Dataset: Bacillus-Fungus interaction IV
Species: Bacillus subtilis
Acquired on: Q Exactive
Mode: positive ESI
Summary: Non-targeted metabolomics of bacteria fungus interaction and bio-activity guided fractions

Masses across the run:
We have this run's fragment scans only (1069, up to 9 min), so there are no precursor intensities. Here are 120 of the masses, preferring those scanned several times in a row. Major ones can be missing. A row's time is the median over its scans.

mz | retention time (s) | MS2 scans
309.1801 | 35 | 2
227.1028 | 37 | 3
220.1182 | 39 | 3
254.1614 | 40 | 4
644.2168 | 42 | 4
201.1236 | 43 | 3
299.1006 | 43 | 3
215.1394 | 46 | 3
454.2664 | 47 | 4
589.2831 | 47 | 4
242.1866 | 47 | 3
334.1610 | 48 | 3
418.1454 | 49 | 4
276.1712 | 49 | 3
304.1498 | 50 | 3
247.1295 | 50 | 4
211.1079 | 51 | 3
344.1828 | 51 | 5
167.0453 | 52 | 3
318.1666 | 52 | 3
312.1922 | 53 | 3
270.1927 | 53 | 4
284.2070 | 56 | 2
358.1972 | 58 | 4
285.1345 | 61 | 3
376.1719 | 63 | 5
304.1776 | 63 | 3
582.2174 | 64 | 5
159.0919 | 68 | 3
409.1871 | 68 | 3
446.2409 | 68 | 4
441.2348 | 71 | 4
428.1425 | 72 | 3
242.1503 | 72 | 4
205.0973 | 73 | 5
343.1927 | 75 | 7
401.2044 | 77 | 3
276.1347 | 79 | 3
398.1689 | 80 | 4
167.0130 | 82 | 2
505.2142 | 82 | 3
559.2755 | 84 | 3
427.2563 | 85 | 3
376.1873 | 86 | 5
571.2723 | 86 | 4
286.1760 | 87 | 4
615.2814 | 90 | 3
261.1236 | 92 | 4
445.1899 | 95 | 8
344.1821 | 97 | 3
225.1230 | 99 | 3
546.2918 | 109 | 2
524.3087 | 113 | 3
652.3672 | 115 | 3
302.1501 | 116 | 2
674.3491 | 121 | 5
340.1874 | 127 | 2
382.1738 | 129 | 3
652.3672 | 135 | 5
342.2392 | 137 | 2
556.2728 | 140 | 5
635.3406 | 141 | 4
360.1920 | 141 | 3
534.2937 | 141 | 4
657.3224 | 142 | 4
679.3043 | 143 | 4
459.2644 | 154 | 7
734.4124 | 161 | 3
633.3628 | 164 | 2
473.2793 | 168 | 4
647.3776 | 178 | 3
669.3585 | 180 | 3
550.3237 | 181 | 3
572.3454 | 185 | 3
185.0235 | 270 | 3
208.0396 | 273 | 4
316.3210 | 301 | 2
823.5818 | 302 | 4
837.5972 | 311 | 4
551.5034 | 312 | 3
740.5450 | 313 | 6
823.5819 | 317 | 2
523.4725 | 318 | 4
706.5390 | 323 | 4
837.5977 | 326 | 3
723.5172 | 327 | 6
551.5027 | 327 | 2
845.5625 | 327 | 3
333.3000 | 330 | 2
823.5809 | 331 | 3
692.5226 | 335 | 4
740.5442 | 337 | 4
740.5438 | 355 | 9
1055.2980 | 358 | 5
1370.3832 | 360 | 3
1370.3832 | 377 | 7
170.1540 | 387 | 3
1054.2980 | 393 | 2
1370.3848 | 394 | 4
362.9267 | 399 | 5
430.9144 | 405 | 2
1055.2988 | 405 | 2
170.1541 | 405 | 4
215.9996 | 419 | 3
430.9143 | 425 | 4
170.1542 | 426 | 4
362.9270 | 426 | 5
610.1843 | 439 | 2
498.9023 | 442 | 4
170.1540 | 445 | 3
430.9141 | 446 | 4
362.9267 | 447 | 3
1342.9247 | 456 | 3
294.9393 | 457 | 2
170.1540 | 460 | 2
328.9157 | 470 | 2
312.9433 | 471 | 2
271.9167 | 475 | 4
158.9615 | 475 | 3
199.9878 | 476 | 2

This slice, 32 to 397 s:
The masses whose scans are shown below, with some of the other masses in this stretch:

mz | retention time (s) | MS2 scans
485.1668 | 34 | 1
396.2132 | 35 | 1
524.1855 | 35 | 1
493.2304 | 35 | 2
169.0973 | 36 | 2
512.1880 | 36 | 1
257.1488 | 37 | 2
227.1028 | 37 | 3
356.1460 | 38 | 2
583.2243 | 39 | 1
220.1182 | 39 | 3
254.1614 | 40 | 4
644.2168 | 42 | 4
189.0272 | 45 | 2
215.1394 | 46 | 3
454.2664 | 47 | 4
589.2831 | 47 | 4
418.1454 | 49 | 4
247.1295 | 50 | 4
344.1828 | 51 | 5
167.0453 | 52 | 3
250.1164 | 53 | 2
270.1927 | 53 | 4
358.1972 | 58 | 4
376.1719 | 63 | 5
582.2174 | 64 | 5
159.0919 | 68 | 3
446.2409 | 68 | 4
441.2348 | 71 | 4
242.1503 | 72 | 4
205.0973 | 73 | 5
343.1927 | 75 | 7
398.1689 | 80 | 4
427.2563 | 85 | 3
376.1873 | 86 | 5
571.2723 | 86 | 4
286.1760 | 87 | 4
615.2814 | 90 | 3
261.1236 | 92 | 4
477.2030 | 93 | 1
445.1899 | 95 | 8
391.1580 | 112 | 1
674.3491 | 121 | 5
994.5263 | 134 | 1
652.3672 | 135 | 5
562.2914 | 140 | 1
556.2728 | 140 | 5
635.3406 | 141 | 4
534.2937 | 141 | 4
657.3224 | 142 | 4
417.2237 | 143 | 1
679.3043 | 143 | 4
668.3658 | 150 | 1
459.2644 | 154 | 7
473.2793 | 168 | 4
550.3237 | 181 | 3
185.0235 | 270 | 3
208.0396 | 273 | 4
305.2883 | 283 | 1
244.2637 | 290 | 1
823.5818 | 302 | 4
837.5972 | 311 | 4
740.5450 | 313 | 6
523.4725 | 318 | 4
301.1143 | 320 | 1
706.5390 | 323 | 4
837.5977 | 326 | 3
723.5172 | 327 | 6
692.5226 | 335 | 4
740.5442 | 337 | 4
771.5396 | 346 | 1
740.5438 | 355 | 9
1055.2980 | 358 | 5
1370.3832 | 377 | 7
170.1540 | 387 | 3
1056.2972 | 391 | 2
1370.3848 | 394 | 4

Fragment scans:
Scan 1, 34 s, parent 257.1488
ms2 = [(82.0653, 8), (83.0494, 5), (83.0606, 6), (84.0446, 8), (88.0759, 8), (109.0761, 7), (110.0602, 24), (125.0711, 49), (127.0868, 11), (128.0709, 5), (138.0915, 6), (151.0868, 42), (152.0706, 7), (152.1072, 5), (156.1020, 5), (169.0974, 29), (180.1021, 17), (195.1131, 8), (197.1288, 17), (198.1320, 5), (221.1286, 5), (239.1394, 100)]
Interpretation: Best ion formula, uncertain: C12H21N2O4+. Another ion of the same compound would help confirm this. (p = 0.76).
Assigned peaks:
- 82.0653 C5H8N+ loss of C7H13NO4
- 83.0494 C5H7O+ loss of C7H14N2O3
- 83.0606 C4H7N2+ loss of C8H14O4
- 84.0446 C4H6NO+ loss of C8H15NO3
- 88.0759 C4H10NO+ loss of C8H11NO3
- 109.0761 C6H9N2+ loss of C6H12O4
- 110.0602 C6H8NO+ loss of C6H13NO3
- 125.0711 C6H9N2O+ loss of C6H12O3
- 127.0868 C6H11N2O+ loss of C6H10O3
- 128.0709 C6H10NO2+ loss of C6H11NO2
- 138.0915 C8H12NO+ loss of C4H9NO3
- 151.0868 C8H11N2O+ loss of C4H10O3
- 152.0706 C8H10NO2+ loss of C4H11NO2
- 152.1072 C9H14NO+ loss of C3H7NO3
- 156.1020 C8H14NO2+ loss of C4H7NO2
- 169.0974 C8H13N2O2+ loss of C4H8O2
- 180.1021 C10H14NO2+ loss of C2H7NO2
- 195.1131 C10H15N2O2+ loss of C2H6O2
- 197.1288 C10H17N2O2+ loss of C2H4O2
- 221.1286 C12H17N2O2+ loss of 2 H2O
- 239.1394 C12H19N2O3+ loss of H2O

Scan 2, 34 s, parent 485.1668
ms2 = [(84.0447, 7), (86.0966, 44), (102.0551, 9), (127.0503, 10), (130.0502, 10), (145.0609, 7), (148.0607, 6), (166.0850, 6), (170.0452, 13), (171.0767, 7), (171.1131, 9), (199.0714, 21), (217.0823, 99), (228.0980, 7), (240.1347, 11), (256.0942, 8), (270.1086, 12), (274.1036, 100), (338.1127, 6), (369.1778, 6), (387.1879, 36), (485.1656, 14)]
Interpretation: Low-mass fragments fit 171.1131 C8H15N2O2+, 171.0767 C7H11N2O3+, 148.0607 C5H10NO4+, 145.0609 C5H9N2O3+, 130.0502 C5H8NO3+, 127.0503 C5H7N2O2+, 102.0551 C4H8NO2+, 86.0966 C5H12N+, 84.0447 C4H6NO+. Commonly read as 86.0966 (leucine or isoleucine immonium), though other structures fit.

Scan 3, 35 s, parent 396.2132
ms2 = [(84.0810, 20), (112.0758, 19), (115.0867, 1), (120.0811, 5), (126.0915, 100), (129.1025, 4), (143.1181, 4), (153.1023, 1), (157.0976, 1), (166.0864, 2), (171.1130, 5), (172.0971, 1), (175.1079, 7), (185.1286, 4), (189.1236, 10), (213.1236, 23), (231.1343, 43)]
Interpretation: Candidate ion formulas, none certain: C19H30N3O6+ 0.81. If right, neutral C19H29N3O6, [M+H]+. Assuming C19H30N3O6+: assigned product ions: 231.1343 C10H19N2O4+, 213.1236 C10H17N2O3+, 189.1236 C8H17N2O3+, 185.1286 C9H17N2O2+, 175.1079 C7H15N2O3+, 171.1130 C8H15N2O2+, 126.0915 C7H12NO+, 120.0811 C8H10N+, 112.0758 C6H10NO+, 84.0810 C5H10N+.

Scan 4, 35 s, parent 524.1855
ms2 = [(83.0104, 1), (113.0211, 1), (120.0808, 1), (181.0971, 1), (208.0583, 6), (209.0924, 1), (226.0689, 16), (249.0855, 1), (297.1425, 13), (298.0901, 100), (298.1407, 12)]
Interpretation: Best ion formula, uncertain: C21H31N3NaO11+. Another ion of the same compound would help confirm this. (p = 0.76).
Assigned peaks:
- 208.0583 C8H11NNaO4+
- 226.0689 C8H13NNaO5+
- 297.1425 C12H22N2NaO5+
- 298.0901 C11H17NNaO7+

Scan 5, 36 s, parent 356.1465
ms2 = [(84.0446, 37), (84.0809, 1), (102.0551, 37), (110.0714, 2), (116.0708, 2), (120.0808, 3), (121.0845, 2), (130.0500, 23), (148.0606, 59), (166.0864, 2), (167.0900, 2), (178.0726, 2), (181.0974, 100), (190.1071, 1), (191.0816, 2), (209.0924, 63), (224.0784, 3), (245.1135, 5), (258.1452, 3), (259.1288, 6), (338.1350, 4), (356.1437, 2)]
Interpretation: Likely formula C15H21N3O7 ([M+H]+, ion C15H22N3O7+). (p = 0.90).
Assigned peaks:
- 84.0446 C4H6NO+
- 102.0551 C4H8NO2+
- 130.0500 C5H8NO3+
- 148.0606 C5H10NO4+
- 181.0974 C9H13N2O2+ loss of C6H9NO5
- 209.0924 C10H13N2O3+ loss of C5H9NO4
- 245.1135 C10H17N2O5+ loss of C5H5NO2
- 259.1288 C11H19N2O5+ loss of C4H3NO2
- 338.1350 C15H20N3O6+ loss of H2O
- 356.1437 C15H22N3O7+ (precursor)

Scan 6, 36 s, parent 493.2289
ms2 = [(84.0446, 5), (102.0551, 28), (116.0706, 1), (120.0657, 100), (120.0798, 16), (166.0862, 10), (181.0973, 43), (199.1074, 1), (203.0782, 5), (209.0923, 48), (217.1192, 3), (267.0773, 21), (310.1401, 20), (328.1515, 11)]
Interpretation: Likely formula C23H32N4O8 ([M+H]+, ion C23H33N4O8+). (p = 0.82).
Assigned peaks:
- 84.0446 C4H6NO+
- 102.0551 C4H8NO2+
- 120.0657 C4H10NO3+
- 166.0862 C9H12NO2+
- 181.0973 C9H13N2O2+
- 203.0782 C6H11N4O4+
- 209.0923 C10H13N2O3+
- 267.0773 C15H11N2O3+
- 310.1401 C14H20N3O5+ loss of C9H13NO3
- 328.1515 C14H22N3O6+ loss of C9H11NO2

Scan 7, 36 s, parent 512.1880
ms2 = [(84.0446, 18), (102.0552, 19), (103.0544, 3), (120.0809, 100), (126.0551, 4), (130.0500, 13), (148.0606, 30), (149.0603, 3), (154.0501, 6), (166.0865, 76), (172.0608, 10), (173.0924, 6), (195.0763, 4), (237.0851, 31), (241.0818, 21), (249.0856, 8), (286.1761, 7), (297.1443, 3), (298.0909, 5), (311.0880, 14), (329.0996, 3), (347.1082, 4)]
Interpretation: Low-mass fragments fit 173.0924 C7H13N2O3+, 154.0501 C7H8NO3+, 130.0500 C5H8NO3+, 120.0809 C8H10N+, 102.0552 C4H8NO2+, 84.0446 C4H6NO+. Commonly read as 120.0809 (phenylalanine immonium), 84.0446 (glutamate or glutamine fragment), though other structures fit. Candidate ion formulas, none certain: C22H30N3O11+ 0.09.

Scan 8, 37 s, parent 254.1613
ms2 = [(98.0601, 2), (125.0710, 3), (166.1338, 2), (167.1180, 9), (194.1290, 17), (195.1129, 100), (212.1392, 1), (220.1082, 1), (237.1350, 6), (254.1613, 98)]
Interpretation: Tentatively Verpacamide A, NC(N)=NCCCC1NC(=O)C2CCCN2C1=O or a related isomer (C11H19N5O2, [M+H]+). (p = 0.60). Class: Carboxylic acids and derivatives.
Assigned peaks:
- 167.1180 C9H15N2O+ loss of C2H5N3O
- 194.1290 C10H16N3O+ loss of CH4N2O
- 195.1129 C10H15N2O2+ loss of CH5N3
- 237.1350 C11H17N4O2+ loss of NH3
- 254.1613 C11H20N5O2+ (precursor)

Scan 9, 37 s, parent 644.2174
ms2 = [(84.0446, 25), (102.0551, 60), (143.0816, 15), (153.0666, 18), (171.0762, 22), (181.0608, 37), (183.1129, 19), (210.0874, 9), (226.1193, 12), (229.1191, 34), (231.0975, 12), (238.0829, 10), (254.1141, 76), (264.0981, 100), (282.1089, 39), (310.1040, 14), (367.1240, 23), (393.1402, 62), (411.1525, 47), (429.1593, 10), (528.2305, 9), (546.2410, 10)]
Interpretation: Likely formula C22H38N5O15P ([M+H]+, ion C22H39N5O15P+). (p = 0.77).
Assigned peaks:
- 84.0446 C4H6NO+
- 102.0551 C4H8NO2+
- 143.0816 C6H11N2O2+
- 153.0666 C7H9N2O2+
- 171.0762 C7H11N2O3+
- 181.0608 C8H9N2O3+
- 183.1129 C9H15N2O2+
- 210.0874 C9H12N3O3+
- 226.1193 C10H16N3O3+
- 229.1191 C10H17N2O4+
- 231.0975 C9H15N2O5+
- 238.0829 C10H12N3O4+
- 254.1141 C11H16N3O4+
- 264.0981 C12H14N3O4+
- 282.1089 C12H16N3O5+
- 546.2410 C22H36N5O11+ loss of H3PO4

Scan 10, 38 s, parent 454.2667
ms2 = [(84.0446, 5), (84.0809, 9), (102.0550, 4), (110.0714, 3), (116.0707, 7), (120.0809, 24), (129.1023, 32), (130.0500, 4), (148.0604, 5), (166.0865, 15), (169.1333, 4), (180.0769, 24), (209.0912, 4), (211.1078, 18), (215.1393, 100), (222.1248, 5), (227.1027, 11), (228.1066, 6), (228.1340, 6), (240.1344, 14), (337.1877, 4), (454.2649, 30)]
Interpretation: Low-mass fragments fit 129.1023 C6H13N2O+, 120.0809 C8H10N+, 116.0707 C5H10NO2+, 84.0809 C5H10N+. Commonly read as 120.0809 (phenylalanine immonium), though other structures fit. Candidate ion formulas, none certain: C21H36N5O6+ 0.17.

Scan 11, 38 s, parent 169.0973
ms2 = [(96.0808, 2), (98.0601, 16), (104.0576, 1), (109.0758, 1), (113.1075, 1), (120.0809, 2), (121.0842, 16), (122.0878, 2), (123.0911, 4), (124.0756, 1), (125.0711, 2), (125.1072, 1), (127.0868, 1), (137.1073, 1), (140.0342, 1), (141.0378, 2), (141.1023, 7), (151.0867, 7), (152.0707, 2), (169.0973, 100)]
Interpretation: Tentatively Cyclo(-Ala-Pro), CC1N=C(O)C2CCCN2C1=O or a related isomer (C8H12N2O2, [M+H]+). (p = 0.52).
Assigned peaks:
- 96.0808 C6H10N+ loss of C2H3NO2
- 98.0601 C5H8NO+ loss of C3H5NO
- 109.0758 C6H9N2+ loss of C2H4O2
- 113.1075 C6H13N2+ loss of C2O2
- 124.0756 C7H10NO+ loss of CH3NO
- 125.0711 C6H9N2O+ loss of C2H4O
- 125.1072 C7H13N2+ loss of CO2
- 141.1023 C7H13N2O+ loss of CO
- 151.0867 C8H11N2O+ loss of H2O
- 152.0707 C8H10NO2+ loss of NH3
- 169.0973 C8H13N2O2+ (precursor)
Chance of each structure for C8H12N2O2 [M+H]+:
- Cyclo(-Ala-Pro), CC1N=C(O)C2CCCN2C1=O, p=38%
- 3-[2-[[(Z)-3-oxoprop-1-enyl]amino]ethylamino]prop-2-enal, O=CC=CNCCNC=CC=O, p=5%
- other, p=57%

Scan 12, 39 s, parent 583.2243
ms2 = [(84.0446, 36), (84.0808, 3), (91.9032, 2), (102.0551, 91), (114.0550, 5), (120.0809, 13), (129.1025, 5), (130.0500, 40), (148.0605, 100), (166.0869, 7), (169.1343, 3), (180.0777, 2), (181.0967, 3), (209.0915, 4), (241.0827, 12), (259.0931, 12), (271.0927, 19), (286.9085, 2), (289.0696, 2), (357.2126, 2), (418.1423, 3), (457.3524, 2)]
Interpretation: Low-mass fragments fit 166.0869 C9H12NO2+, 130.0500 C5H8NO3+, 129.1025 C6H13N2O+, 120.0809 C8H10N+, 114.0550 C5H8NO2+, 102.0551 C4H8NO2+, 84.0446 C4H6NO+. Commonly read as 84.0446 (glutamate or glutamine fragment), though other structures fit.

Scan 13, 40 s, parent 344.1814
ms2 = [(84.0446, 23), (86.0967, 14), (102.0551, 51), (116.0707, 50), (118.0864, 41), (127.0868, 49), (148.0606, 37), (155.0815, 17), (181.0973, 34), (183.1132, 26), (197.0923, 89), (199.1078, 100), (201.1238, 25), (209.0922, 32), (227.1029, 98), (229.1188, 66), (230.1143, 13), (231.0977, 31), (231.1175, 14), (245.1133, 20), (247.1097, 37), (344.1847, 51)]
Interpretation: Candidate ion formulas, none certain: C15H26N3O6+ 0.88. If right, neutral C15H25N3O6, [M+H]+. Assuming C15H26N3O6+: assigned product ions: 245.1133 C10H17N2O5+, 231.0977 C9H15N2O5+, 230.1143 C9H16N3O4+, 229.1188 C10H17N2O4+, 227.1029 C10H15N2O4+, 209.0922 C10H13N2O3+, 201.1238 C9H17N2O3+, 199.1078 C9H15N2O3+, 197.0923 C9H13N2O3+, 183.1132 C9H15N2O2+, 181.0973 C9H13N2O2+, 155.0815 C7H11N2O2+, 148.0606 C5H10NO4+, 127.0868 C6H11N2O+, 118.0864 C5H12NO2+, 116.0707 C5H10NO2+, 102.0551 C4H8NO2+, 86.0967 C5H12N+, 84.0446 C4H6NO+.

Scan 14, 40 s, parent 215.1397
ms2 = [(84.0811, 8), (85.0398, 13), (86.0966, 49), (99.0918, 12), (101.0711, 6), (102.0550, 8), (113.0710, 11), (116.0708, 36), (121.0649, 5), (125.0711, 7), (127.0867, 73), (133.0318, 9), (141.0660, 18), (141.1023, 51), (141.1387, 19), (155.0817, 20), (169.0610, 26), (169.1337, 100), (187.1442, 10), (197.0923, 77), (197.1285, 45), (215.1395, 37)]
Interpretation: Likely formula C10H18N2O3 ([M+H]+, ion C10H19N2O3+). (p = 0.87).
Assigned peaks:
- 84.0811 C5H10N+ loss of C5H9NO3
- 85.0398 C3H5N2O+ loss of C7H14O2
- 86.0966 C5H12N+ loss of C5H7NO3
- 99.0918 C5H11N2+ loss of C5H8O3
- 101.0711 C4H9N2O+ loss of C6H10O2
- 102.0550 C4H8NO2+ loss of C6H11NO
- 113.0710 C5H9N2O+ loss of C5H10O2
- 116.0708 C5H10NO2+ loss of C5H9NO
- 121.0649 C8H9O+
- 125.0711 C6H9N2O+ loss of C4H10O2
- 127.0867 C6H11N2O+ loss of C4H8O2
- 141.0660 C6H9N2O2+ loss of C4H10O
- 141.1023 C7H13N2O+ loss of C3H6O2
- 141.1387 C8H17N2+ loss of C2H2O3
- 155.0817 C7H11N2O2+ loss of C3H8O
- 169.1337 C9H17N2O+ loss of CH2O2
- 187.1442 C9H19N2O2+ loss of CO
- 197.1285 C10H17N2O2+ loss of H2O
- 215.1395 C10H19N2O3+ (precursor)
Chance of each structure for C10H18N2O3 [M+H]+:
- CC(C)CC1NC(=O)C(C(C)O)NC1=O, p=17%
- 3-butan-2-yl-6-(1-hydroxyethyl)piperazine-2,5-dione, CCC(C)C1NC(=O)C(C(C)O)NC1=O (in silico), p=6%
- other, p=77%

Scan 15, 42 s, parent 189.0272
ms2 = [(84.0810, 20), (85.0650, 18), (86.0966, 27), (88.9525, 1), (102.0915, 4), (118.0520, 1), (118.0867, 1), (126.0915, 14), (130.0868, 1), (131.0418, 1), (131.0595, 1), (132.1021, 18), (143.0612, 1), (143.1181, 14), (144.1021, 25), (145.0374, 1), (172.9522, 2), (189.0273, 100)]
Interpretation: The ion is C7H6N2NaO3+. Another ion of the same compound would help confirm this. Much of the strong signal is not assigned to this ion.

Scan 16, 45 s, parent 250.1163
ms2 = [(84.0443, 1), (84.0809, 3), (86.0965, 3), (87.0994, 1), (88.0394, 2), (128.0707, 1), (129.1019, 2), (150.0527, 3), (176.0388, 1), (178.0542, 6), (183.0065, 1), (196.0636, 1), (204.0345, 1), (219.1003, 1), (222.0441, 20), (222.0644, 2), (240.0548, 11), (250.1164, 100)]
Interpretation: The ion is C10H17N3NaO3+. Another ion of the same compound would help confirm this.

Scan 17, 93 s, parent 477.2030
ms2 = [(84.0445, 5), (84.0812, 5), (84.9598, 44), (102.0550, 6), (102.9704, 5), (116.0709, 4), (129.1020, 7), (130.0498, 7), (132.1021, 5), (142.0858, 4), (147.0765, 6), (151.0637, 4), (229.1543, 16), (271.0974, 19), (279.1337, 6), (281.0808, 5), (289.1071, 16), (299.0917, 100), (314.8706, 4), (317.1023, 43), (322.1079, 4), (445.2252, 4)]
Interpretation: Low-mass fragments fit 147.0765 C5H11N2O3+, 132.1021 C6H14NO2+, 130.0498 C5H8NO3+, 102.0550 C4H8NO2+, 84.0445 C4H6NO+.

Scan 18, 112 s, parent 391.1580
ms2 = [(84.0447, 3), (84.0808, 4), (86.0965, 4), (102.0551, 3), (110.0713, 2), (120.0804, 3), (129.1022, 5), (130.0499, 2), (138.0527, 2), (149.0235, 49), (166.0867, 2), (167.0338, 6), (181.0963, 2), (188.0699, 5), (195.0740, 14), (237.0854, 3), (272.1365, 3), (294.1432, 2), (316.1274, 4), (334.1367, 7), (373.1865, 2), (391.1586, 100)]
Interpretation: Low-mass fragments fit 129.1022 C6H13N2O+, 120.0804 C8H10N+, 102.0551 C4H8NO2+, 86.0965 C5H12N+, 84.0808 C5H10N+, 84.0447 C4H6NO+.

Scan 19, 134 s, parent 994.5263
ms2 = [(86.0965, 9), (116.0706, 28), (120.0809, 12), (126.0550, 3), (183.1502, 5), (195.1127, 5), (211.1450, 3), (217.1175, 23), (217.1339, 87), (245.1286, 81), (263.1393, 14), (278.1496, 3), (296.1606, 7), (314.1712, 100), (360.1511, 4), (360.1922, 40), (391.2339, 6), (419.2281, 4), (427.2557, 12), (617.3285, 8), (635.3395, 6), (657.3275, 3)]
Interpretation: Low-mass fragments fit 120.0809 C8H10N+, 116.0706 C5H10NO2+, 86.0965 C5H12N+.

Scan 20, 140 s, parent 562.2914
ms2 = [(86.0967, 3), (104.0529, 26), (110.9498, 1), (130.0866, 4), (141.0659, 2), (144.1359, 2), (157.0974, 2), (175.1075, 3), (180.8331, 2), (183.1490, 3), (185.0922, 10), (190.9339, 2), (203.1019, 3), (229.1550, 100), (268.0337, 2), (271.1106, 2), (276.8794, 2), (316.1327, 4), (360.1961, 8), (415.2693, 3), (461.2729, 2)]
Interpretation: Likely formula C24H43N5O8S ([M+H]+, ion C24H44N5O8S+). (p = 0.89).
Assigned peaks:
- 104.0529 C4H10NS+
- 130.0866 C6H12NO2+
- 185.0922 C8H13N2O3+
- 229.1550 C11H21N2O3+
- 316.1327 C13H22N3O4S+
- 360.1961 C16H30N3O4S+

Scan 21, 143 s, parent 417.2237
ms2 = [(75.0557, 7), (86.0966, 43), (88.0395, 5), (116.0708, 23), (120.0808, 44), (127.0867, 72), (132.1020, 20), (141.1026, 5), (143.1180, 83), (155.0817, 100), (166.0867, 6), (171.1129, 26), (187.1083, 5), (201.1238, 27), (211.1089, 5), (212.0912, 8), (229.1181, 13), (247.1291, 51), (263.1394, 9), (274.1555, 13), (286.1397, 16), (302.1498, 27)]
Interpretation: Low-mass fragments fit 171.1129 C8H15N2O2+, 155.0817 C7H11N2O2+, 143.1180 C7H15N2O+, 132.1020 C6H14NO2+, 127.0867 C6H11N2O+, 120.0808 C8H10N+, 116.0708 C5H10NO2+, 88.0395 C3H6NO2+, 86.0966 C5H12N+, 75.0557 C2H7N2O+. Commonly read as 120.0808 (phenylalanine immonium), 86.0966 (leucine or isoleucine immonium), though other structures fit. Candidate ion formulas, none certain: C19H33N2O8+ 0.40.

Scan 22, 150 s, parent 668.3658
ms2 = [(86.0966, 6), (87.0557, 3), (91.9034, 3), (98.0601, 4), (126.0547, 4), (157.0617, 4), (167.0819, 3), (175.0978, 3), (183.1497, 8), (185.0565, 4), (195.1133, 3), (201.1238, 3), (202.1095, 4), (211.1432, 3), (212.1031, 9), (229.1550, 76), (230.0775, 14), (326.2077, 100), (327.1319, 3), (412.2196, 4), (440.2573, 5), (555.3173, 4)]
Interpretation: Best ion formula, uncertain: C35H50N5O8+. (p = 0.55).
Assigned peaks:
- 86.0966 C5H12N+
- 126.0547 C6H8NO2+
- 183.1497 C10H19N2O+
- 212.1031 C9H14N3O3+
- 229.1550 C11H21N2O3+
- 230.0775 C8H12N3O5+
- 326.2077 C16H28N3O4+
- 412.2196 C18H30N5O6+

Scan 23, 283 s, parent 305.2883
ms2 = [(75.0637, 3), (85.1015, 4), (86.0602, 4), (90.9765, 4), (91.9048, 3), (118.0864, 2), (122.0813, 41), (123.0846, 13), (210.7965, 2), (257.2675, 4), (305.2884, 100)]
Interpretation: Best ion formula, uncertain: C17H38NO3+. The selected precursor is its M+1 isotope peak. (p = 0.78)

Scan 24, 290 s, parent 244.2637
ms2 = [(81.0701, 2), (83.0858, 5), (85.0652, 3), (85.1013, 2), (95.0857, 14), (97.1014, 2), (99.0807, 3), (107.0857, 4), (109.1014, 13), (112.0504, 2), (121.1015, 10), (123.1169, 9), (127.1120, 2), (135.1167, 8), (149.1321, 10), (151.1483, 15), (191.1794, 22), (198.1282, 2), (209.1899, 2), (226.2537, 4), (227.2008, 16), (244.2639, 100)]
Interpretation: Mass differences fit H2O to 226.2537. Low-mass fragments fit 85.1013 C6H13+.

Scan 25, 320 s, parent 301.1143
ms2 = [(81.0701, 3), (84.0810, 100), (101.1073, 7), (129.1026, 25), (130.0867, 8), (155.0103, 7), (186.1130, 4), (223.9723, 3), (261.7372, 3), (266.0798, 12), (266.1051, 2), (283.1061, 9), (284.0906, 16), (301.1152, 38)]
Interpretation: Likely formula C9H21N2O7P ([M+H]+, ion C9H22N2O7P+). (p = 0.76).
Assigned peaks:
- 84.0810 C5H10N+
- 101.1073 C5H13N2+
- 129.1026 C6H13N2O+ loss of C3H9O6P
- 130.0867 C6H12NO2+ loss of C3H10NO5P
- 155.0103 C3H8O5P+ loss of C6H14N2O2
- 266.0798 C9H17NO6P+ loss of H2O + NH3
- 283.1061 C9H20N2O6P+ loss of H2O
- 284.0906 C9H19NO7P+ loss of NH3
- 301.1152 C9H22N2O7P+ (precursor)
Chance of each structure for C9H21N2O7P [M+H]+:
- NCCCCC(N)C(=O)OCC(O)COP(=O)(O)O (in silico), p=18%
- other, p=82%

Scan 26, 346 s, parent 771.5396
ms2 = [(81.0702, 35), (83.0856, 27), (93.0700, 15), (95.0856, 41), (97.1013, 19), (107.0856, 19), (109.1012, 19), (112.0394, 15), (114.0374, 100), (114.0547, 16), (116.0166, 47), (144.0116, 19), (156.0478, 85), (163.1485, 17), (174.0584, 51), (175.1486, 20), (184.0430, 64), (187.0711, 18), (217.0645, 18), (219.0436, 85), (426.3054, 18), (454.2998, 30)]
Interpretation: Low-mass fragments fit 163.1485 C12H19+, 114.0547 C5H8NO2+, 112.0394 C5H6NO2+, 109.1012 C8H13+, 107.0856 C8H11+, 97.1013 C7H13+, 95.0856 C7H11+, 93.0700 C7H9+, 83.0856 C6H11+, 81.0702 C6H9+.

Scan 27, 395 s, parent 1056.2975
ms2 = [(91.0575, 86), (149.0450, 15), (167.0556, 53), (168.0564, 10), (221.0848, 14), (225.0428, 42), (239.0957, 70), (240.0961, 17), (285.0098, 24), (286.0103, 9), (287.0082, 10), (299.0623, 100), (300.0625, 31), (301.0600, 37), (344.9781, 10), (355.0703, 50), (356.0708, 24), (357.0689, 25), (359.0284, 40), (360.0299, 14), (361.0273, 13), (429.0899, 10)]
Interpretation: Likely siloxane background ion. (p = 0.95)

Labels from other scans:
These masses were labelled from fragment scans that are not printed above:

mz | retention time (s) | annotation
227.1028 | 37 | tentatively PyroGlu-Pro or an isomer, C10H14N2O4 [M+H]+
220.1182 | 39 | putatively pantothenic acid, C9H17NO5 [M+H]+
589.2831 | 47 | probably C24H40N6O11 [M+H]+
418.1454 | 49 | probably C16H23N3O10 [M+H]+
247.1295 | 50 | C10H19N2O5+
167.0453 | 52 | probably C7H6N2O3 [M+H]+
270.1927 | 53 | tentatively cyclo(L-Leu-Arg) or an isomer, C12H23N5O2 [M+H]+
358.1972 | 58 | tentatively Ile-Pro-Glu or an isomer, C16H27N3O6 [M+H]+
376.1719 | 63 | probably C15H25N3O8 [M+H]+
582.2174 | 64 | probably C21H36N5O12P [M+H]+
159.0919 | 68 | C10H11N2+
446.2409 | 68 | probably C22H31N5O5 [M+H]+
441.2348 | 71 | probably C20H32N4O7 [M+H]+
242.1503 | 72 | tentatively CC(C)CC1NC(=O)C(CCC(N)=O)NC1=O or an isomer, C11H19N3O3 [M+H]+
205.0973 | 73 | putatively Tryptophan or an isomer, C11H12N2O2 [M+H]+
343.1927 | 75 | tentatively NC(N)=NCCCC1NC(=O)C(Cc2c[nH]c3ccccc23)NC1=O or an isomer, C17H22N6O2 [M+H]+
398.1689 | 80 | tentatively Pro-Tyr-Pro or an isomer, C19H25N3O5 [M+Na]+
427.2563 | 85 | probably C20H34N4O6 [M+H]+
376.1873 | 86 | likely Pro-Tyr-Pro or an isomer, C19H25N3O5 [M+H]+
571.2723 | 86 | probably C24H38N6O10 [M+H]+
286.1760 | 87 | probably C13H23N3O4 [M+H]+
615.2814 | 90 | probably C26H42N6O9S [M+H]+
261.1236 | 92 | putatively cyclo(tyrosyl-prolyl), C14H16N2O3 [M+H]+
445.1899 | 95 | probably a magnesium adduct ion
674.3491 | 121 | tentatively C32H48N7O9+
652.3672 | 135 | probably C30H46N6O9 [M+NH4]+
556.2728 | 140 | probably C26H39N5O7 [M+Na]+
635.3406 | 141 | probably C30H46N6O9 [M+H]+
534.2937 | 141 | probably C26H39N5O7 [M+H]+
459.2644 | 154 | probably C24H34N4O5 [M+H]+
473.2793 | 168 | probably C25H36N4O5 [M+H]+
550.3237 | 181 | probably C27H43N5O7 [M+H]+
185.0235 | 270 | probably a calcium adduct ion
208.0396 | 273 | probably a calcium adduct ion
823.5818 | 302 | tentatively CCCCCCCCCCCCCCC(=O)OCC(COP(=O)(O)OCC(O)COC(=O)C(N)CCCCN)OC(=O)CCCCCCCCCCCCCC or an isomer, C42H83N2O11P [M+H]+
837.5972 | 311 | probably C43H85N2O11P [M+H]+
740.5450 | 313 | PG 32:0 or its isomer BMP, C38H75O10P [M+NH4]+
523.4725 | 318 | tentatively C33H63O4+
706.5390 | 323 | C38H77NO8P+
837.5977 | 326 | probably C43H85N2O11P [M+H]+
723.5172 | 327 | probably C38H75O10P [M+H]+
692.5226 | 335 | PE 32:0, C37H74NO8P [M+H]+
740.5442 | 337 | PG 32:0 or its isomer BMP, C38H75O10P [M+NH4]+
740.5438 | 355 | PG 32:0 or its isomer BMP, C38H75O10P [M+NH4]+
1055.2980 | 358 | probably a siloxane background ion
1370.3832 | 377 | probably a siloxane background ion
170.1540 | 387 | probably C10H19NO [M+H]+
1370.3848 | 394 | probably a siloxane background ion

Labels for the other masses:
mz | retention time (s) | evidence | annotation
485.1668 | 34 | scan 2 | unlabelled
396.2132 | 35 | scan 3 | unlabelled
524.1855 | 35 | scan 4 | tentatively C21H31N3NaO11+
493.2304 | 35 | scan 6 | probably C23H32N4O8 [M+H]+
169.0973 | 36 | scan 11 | tentatively Cyclo(-Ala-Pro) or an isomer, C8H12N2O2 [M+H]+
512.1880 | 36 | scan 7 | unlabelled
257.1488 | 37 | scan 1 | tentatively C12H21N2O4+
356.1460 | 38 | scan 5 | probably C15H21N3O7 [M+H]+
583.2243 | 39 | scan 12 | unlabelled
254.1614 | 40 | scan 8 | tentatively Verpacamide A or an isomer, C11H19N5O2 [M+H]+
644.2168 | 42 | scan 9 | probably C22H38N5O15P [M+H]+
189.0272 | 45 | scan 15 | probably C7H6N2NaO3+ (the spectrum may be mixed)
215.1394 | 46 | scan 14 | probably C10H18N2O3 [M+H]+
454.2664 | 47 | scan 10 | unlabelled
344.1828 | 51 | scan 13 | unlabelled
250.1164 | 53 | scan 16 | probably C10H17N3NaO3+
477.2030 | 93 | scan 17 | unlabelled
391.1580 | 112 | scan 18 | unlabelled
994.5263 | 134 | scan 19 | unlabelled
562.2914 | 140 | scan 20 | probably C24H43N5O8S [M+H]+
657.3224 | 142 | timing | probably [M+Na]+ of the molecule that gives 635.3406 (C30H46N6O9)
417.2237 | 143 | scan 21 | unlabelled
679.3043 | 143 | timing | probably [M+2Na-H]+ of the molecule that gives 635.3406 (C30H46N6O9)
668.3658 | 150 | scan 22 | tentatively C35H50N5O8+
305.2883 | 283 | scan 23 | perhaps an isotope peak of C17H38NO3+
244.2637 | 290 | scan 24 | unlabelled
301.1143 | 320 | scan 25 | probably C9H21N2O7P [M+H]+
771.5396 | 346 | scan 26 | unlabelled
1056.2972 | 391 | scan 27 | probably a siloxane background ion

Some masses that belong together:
- At 141 s, 3 masses probably come from one molecule, C30H46N6O9: 635.3406 [M+H]+, 657.3224 [M+Na]+ and 679.3043 [M+2Na-H]+.